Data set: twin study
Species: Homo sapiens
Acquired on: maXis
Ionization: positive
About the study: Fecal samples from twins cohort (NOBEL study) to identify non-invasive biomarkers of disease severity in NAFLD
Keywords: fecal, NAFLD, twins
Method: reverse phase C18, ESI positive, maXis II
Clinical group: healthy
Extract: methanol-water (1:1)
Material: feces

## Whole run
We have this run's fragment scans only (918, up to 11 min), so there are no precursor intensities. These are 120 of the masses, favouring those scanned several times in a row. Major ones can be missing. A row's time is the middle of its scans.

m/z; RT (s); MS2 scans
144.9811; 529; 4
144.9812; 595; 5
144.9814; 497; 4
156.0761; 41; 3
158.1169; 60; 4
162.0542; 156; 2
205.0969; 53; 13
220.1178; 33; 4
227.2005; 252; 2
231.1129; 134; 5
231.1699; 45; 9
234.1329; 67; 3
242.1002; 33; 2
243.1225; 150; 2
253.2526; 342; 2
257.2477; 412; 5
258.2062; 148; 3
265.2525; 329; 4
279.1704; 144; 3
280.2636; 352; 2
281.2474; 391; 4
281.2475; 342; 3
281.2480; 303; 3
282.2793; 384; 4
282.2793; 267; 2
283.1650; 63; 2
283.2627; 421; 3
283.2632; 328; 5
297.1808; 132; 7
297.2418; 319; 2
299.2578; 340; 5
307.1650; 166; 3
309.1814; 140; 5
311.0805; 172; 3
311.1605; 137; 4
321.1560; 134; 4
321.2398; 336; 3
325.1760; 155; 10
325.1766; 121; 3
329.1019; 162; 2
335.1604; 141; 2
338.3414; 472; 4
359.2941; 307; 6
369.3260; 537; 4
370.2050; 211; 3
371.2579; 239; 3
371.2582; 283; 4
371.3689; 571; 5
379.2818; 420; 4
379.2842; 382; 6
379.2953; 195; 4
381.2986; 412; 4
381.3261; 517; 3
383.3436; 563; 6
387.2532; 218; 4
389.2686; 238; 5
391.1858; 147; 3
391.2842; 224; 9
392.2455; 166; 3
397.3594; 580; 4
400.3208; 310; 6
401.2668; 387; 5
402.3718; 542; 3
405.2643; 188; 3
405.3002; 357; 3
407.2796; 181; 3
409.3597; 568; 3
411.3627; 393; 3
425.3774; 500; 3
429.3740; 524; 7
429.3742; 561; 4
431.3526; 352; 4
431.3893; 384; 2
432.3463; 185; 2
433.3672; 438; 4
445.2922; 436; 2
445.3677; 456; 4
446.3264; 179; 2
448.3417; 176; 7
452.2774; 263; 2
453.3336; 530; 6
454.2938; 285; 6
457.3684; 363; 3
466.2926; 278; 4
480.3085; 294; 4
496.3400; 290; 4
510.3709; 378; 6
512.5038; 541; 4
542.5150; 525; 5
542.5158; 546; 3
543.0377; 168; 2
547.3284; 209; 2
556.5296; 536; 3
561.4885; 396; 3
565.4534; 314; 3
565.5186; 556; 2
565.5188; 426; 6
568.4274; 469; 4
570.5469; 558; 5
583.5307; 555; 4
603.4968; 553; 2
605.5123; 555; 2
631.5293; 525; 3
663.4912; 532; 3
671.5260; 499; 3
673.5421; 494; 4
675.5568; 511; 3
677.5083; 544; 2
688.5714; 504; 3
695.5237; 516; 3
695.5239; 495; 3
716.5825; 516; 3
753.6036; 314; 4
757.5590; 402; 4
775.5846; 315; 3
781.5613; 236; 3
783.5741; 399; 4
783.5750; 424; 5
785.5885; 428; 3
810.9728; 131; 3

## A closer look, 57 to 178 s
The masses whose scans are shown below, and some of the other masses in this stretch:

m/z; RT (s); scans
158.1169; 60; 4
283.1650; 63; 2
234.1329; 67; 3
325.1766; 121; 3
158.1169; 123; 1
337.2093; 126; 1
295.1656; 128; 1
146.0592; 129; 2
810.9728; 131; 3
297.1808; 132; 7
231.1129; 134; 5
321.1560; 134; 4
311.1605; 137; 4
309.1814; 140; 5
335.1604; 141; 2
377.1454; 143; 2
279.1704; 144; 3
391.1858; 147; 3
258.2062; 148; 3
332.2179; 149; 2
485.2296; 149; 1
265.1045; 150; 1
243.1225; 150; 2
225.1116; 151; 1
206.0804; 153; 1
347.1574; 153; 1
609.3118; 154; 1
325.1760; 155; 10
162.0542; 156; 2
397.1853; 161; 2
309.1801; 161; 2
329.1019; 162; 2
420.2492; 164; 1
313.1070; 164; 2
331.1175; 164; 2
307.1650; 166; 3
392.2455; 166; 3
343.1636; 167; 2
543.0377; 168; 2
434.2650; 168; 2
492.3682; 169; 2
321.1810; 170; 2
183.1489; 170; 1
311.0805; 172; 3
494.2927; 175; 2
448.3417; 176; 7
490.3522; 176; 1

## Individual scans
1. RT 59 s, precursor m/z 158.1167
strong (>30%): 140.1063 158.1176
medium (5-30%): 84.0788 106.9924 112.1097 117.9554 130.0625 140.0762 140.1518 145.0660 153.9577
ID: C8H16NO2+; most likely C8H15NO2 as [M+H]+. No structure assigned. This scan alone may not settle the call. Confidence 0.79.
Ranked candidates for C8H15NO2 [M+H]+: 21% 1-[(2S)-2-hydroxypropyl]piperidin-2-one, CC(O)CN1CCCCC1=O; 79% something else
Peak formulas, by exact mass: 158.1176 = C8H16NO2+ (precursor); 140.1063 = C8H14NO+ (loss of H2O)

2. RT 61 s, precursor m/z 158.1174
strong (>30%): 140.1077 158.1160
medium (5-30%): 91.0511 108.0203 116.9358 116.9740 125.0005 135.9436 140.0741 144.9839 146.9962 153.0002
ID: Best ion formula, uncertain: C8H16NO2+.

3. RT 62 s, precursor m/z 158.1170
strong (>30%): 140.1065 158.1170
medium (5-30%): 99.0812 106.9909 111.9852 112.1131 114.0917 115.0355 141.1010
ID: C8H16NO2+; most likely C8H15NO2 as [M+H]+. No structure assigned.

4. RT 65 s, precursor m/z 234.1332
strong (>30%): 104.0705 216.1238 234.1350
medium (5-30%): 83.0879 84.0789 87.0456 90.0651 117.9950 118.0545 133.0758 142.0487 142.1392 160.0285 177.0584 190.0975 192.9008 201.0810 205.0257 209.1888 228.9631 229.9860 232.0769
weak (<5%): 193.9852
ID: By mass alone: 133.0758 C8H9N2+, 104.0705 C4H10NO2+.

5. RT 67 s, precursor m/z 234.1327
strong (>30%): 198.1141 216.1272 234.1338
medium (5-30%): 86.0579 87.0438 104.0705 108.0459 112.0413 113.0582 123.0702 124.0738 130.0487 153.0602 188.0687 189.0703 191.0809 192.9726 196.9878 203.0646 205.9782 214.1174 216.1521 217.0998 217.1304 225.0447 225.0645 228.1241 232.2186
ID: Best ion formula, uncertain: C10H20NO5+.

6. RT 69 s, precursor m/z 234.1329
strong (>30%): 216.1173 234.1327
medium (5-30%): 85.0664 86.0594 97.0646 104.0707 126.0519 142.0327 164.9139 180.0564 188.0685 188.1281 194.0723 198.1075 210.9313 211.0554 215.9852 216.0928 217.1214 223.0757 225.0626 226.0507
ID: C10H20NO5+; most likely C10H19NO5 as [M+H]+. No structure assigned.

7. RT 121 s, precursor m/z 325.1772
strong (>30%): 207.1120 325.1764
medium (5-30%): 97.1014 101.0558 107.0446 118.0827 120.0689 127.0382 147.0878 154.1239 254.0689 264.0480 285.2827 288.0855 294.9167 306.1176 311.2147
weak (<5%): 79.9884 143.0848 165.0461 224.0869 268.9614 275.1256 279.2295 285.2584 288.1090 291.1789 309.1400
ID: Best ion formula, uncertain: C16H25N2O5+. This scan alone may not settle the call.

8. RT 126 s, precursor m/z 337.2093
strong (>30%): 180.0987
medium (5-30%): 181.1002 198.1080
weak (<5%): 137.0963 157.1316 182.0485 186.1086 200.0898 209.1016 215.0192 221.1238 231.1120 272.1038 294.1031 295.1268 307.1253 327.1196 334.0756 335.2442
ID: Best ion formula, uncertain: C16H30N2NaO4+. Confidence 0.60.
Peak formulas, by exact mass: 198.1080 = C8H17NNaO3+ (loss of C8H13NO); 186.1086 = C7H17NNaO3+ (loss of C9H13NO); 180.0987 = C8H15NNaO2+ (loss of C8H15NO2)

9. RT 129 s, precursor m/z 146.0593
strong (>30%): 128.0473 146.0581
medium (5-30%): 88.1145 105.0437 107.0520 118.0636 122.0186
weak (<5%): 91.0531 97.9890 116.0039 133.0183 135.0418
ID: Best ion formula, uncertain: C9H8NO+.

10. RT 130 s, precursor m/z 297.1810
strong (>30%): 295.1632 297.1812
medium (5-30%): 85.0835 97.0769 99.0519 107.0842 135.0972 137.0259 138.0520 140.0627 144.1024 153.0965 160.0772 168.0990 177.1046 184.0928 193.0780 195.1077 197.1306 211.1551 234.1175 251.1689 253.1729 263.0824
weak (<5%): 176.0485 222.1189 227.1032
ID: Best ion formula, uncertain: C15H25N2O4+. This scan alone may not settle the call.

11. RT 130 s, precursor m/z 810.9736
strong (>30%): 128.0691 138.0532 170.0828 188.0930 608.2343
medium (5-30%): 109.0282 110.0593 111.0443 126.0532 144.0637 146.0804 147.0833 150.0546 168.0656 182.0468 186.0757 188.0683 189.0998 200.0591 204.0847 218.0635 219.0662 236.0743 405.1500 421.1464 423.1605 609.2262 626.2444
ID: By mass alone: 168.0656 C8H10NO3+, 146.0804 C6H12NO3+, 111.0443 C6H7O2+, 109.0282 C6H5O2+.

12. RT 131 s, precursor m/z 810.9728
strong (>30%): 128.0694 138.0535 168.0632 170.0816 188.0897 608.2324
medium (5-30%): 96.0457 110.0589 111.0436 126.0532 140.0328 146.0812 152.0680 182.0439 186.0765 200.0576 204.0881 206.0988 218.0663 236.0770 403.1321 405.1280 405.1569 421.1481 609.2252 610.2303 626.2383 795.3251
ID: By mass alone: 146.0812 C6H12NO3+, 140.0328 C6H6NO3+.

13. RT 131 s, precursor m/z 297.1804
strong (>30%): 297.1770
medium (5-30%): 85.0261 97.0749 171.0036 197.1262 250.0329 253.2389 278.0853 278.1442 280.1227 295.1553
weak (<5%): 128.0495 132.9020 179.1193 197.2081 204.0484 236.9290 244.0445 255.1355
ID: By mass alone: 97.0749 C5H9N2+.

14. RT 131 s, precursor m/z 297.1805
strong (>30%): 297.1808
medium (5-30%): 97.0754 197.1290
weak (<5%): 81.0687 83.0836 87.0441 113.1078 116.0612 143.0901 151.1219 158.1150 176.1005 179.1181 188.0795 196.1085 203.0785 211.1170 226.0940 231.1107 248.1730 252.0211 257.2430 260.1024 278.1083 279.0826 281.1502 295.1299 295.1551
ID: Best ion formula, uncertain: C15H25N2O4+. This scan alone may not settle the call.

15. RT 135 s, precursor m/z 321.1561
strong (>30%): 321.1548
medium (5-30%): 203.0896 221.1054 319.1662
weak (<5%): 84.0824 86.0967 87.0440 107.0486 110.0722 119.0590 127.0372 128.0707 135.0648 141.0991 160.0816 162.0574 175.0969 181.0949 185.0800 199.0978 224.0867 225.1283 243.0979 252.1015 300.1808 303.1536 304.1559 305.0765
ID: Mass differences fit C6H10O4 to 175.0969. By mass alone: 128.0707 C6H10NO2+, 119.0590 C7H7N2+, 87.0440 C4H7O2+, 86.0967 C5H12N+.

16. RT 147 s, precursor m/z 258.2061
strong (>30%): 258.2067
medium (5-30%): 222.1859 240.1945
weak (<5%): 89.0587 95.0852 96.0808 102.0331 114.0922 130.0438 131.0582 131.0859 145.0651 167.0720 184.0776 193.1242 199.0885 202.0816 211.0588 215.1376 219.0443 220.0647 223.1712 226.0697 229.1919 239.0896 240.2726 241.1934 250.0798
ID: C14H28NO3+; most likely C14H27NO3 as [M+H]+. No structure assigned. Confidence 0.76.
Peak formulas, by exact mass: 258.2067 = C14H28NO3+ (precursor); 240.1945 = C14H26NO2+ (loss of H2O); 131.0859 = C10H11+; 96.0808 = C6H10N+ (loss of C8H18O3); 95.0852 = C7H11+ (loss of C7H17NO3)

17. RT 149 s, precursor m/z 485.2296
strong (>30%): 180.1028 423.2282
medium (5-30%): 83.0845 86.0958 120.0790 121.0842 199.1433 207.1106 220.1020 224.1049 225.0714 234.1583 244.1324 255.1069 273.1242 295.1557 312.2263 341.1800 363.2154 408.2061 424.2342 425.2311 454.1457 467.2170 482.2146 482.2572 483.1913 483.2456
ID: [M+H]+ of C24H29FN6O4, probably CC(C)c1nc(N(C)c2ncnn2C)nc(-c2ccc(F)cc2)c1C=CC(O)CC(O)CC(=O)O. Confidence 0.71.
Ranked candidates for C24H29FN6O4 [M+H]+: 71% CC(C)c1nc(N(C)c2ncnn2C)nc(-c2ccc(F)cc2)c1C=CC(O)CC(O)CC(=O)O; 29% something else
Peak formulas, by exact mass: 467.2170 = C24H28FN6O3+ (loss of H2O); 423.2282 = C23H28FN6O+ (loss of CH2O3); 255.1069 = C10H15N4O4+; 234.1583 = C13H20N3O+; 225.0714 = C7H9N6O3+; 220.1020 = C6H14N5O4+; 199.1433 = C10H19N2O2+; 180.1028 = C7H15FNO3+; 86.0958 = C5H12N+; 83.0845 = C6H11+

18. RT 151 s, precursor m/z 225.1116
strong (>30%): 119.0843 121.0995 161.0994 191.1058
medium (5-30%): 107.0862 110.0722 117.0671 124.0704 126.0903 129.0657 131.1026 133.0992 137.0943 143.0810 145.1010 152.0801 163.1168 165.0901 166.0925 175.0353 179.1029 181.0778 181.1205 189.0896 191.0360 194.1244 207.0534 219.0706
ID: The ion is C12H17O4+. Much of the strong signal is not assigned to this ion.

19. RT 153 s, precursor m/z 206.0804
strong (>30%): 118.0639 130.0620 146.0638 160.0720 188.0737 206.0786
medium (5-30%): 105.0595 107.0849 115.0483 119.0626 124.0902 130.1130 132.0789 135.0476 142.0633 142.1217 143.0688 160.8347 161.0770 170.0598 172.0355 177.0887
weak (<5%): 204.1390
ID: Mass differences fit 2 H2O to 170.0598, CH2O2 + H2O to 142.0633, C2H2O3 to 132.0789. By mass alone: 118.0639 C8H8N+, 107.0849 C8H11+.

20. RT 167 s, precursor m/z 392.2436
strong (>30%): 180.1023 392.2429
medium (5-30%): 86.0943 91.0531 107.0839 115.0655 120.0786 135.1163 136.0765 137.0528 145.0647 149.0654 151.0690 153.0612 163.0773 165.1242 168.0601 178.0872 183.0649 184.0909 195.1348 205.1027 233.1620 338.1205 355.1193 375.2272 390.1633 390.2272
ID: By mass alone: 135.1163 C10H15+, 91.0531 C7H7+.

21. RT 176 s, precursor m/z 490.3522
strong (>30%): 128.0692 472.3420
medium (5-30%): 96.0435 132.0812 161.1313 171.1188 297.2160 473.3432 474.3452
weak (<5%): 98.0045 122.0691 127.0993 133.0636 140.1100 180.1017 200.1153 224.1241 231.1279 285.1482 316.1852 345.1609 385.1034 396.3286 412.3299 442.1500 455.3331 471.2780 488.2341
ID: Best ion formula, uncertain: C29H48NO5+. Confidence 0.68.
Peak formulas, by exact mass: 472.3420 = C29H46NO4+ (loss of H2O); 161.1313 = C12H17+; 128.0692 = C6H10NO2+; 96.0435 = C5H6NO+

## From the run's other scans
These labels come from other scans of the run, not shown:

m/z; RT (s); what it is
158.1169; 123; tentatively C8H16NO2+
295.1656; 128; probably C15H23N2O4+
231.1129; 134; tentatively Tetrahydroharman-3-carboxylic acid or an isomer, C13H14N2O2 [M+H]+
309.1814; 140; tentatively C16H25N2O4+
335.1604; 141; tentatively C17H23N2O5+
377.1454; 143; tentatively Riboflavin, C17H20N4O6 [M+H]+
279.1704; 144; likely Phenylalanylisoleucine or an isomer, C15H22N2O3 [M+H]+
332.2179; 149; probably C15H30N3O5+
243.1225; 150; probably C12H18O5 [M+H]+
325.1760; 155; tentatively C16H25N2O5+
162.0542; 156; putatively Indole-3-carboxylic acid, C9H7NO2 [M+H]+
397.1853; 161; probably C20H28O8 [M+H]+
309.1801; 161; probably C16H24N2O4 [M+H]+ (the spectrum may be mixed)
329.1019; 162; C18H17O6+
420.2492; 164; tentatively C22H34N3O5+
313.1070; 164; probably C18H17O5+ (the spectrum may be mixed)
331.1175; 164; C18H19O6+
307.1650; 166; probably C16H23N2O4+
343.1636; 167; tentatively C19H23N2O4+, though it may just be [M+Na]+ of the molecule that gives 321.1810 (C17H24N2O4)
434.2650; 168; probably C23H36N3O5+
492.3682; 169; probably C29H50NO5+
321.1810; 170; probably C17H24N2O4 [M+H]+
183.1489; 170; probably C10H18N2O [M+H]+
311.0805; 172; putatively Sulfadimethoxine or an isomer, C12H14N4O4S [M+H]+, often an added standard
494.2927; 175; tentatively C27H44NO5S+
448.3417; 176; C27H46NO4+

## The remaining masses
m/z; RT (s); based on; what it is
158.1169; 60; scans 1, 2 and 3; probably C8H15NO2 [M+H]+
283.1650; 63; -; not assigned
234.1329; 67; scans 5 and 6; probably C10H19NO5 [M+H]+
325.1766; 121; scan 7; tentatively C16H25N2O5+
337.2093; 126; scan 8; tentatively C16H30N2NaO4+
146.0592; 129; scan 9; tentatively C9H8NO+
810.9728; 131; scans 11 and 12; not assigned
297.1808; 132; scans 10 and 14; tentatively C15H25N2O4+
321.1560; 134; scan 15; not assigned
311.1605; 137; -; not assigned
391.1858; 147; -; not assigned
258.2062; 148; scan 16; probably C14H27NO3 [M+H]+
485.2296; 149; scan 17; likely CC(C)c1nc(N(C)c2ncnn2C)nc(-c2ccc(F)cc2)c1C=CC(O)CC(O)CC(=O)O, C24H29FN6O4 [M+H]+
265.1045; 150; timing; probably [M+Na]+ of the molecule that gives 243.1225 (C12H18O5)
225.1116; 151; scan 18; probably C12H17O4+ (the spectrum may be mixed)
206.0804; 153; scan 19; not assigned
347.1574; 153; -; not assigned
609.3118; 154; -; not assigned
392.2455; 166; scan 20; not assigned
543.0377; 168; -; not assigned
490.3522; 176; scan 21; tentatively C29H48NO5+

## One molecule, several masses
- At 150 s, 2 masses probably come from one molecule, C12H18O5: 243.1225 [M+H]+ and 265.1045 [M+Na]+.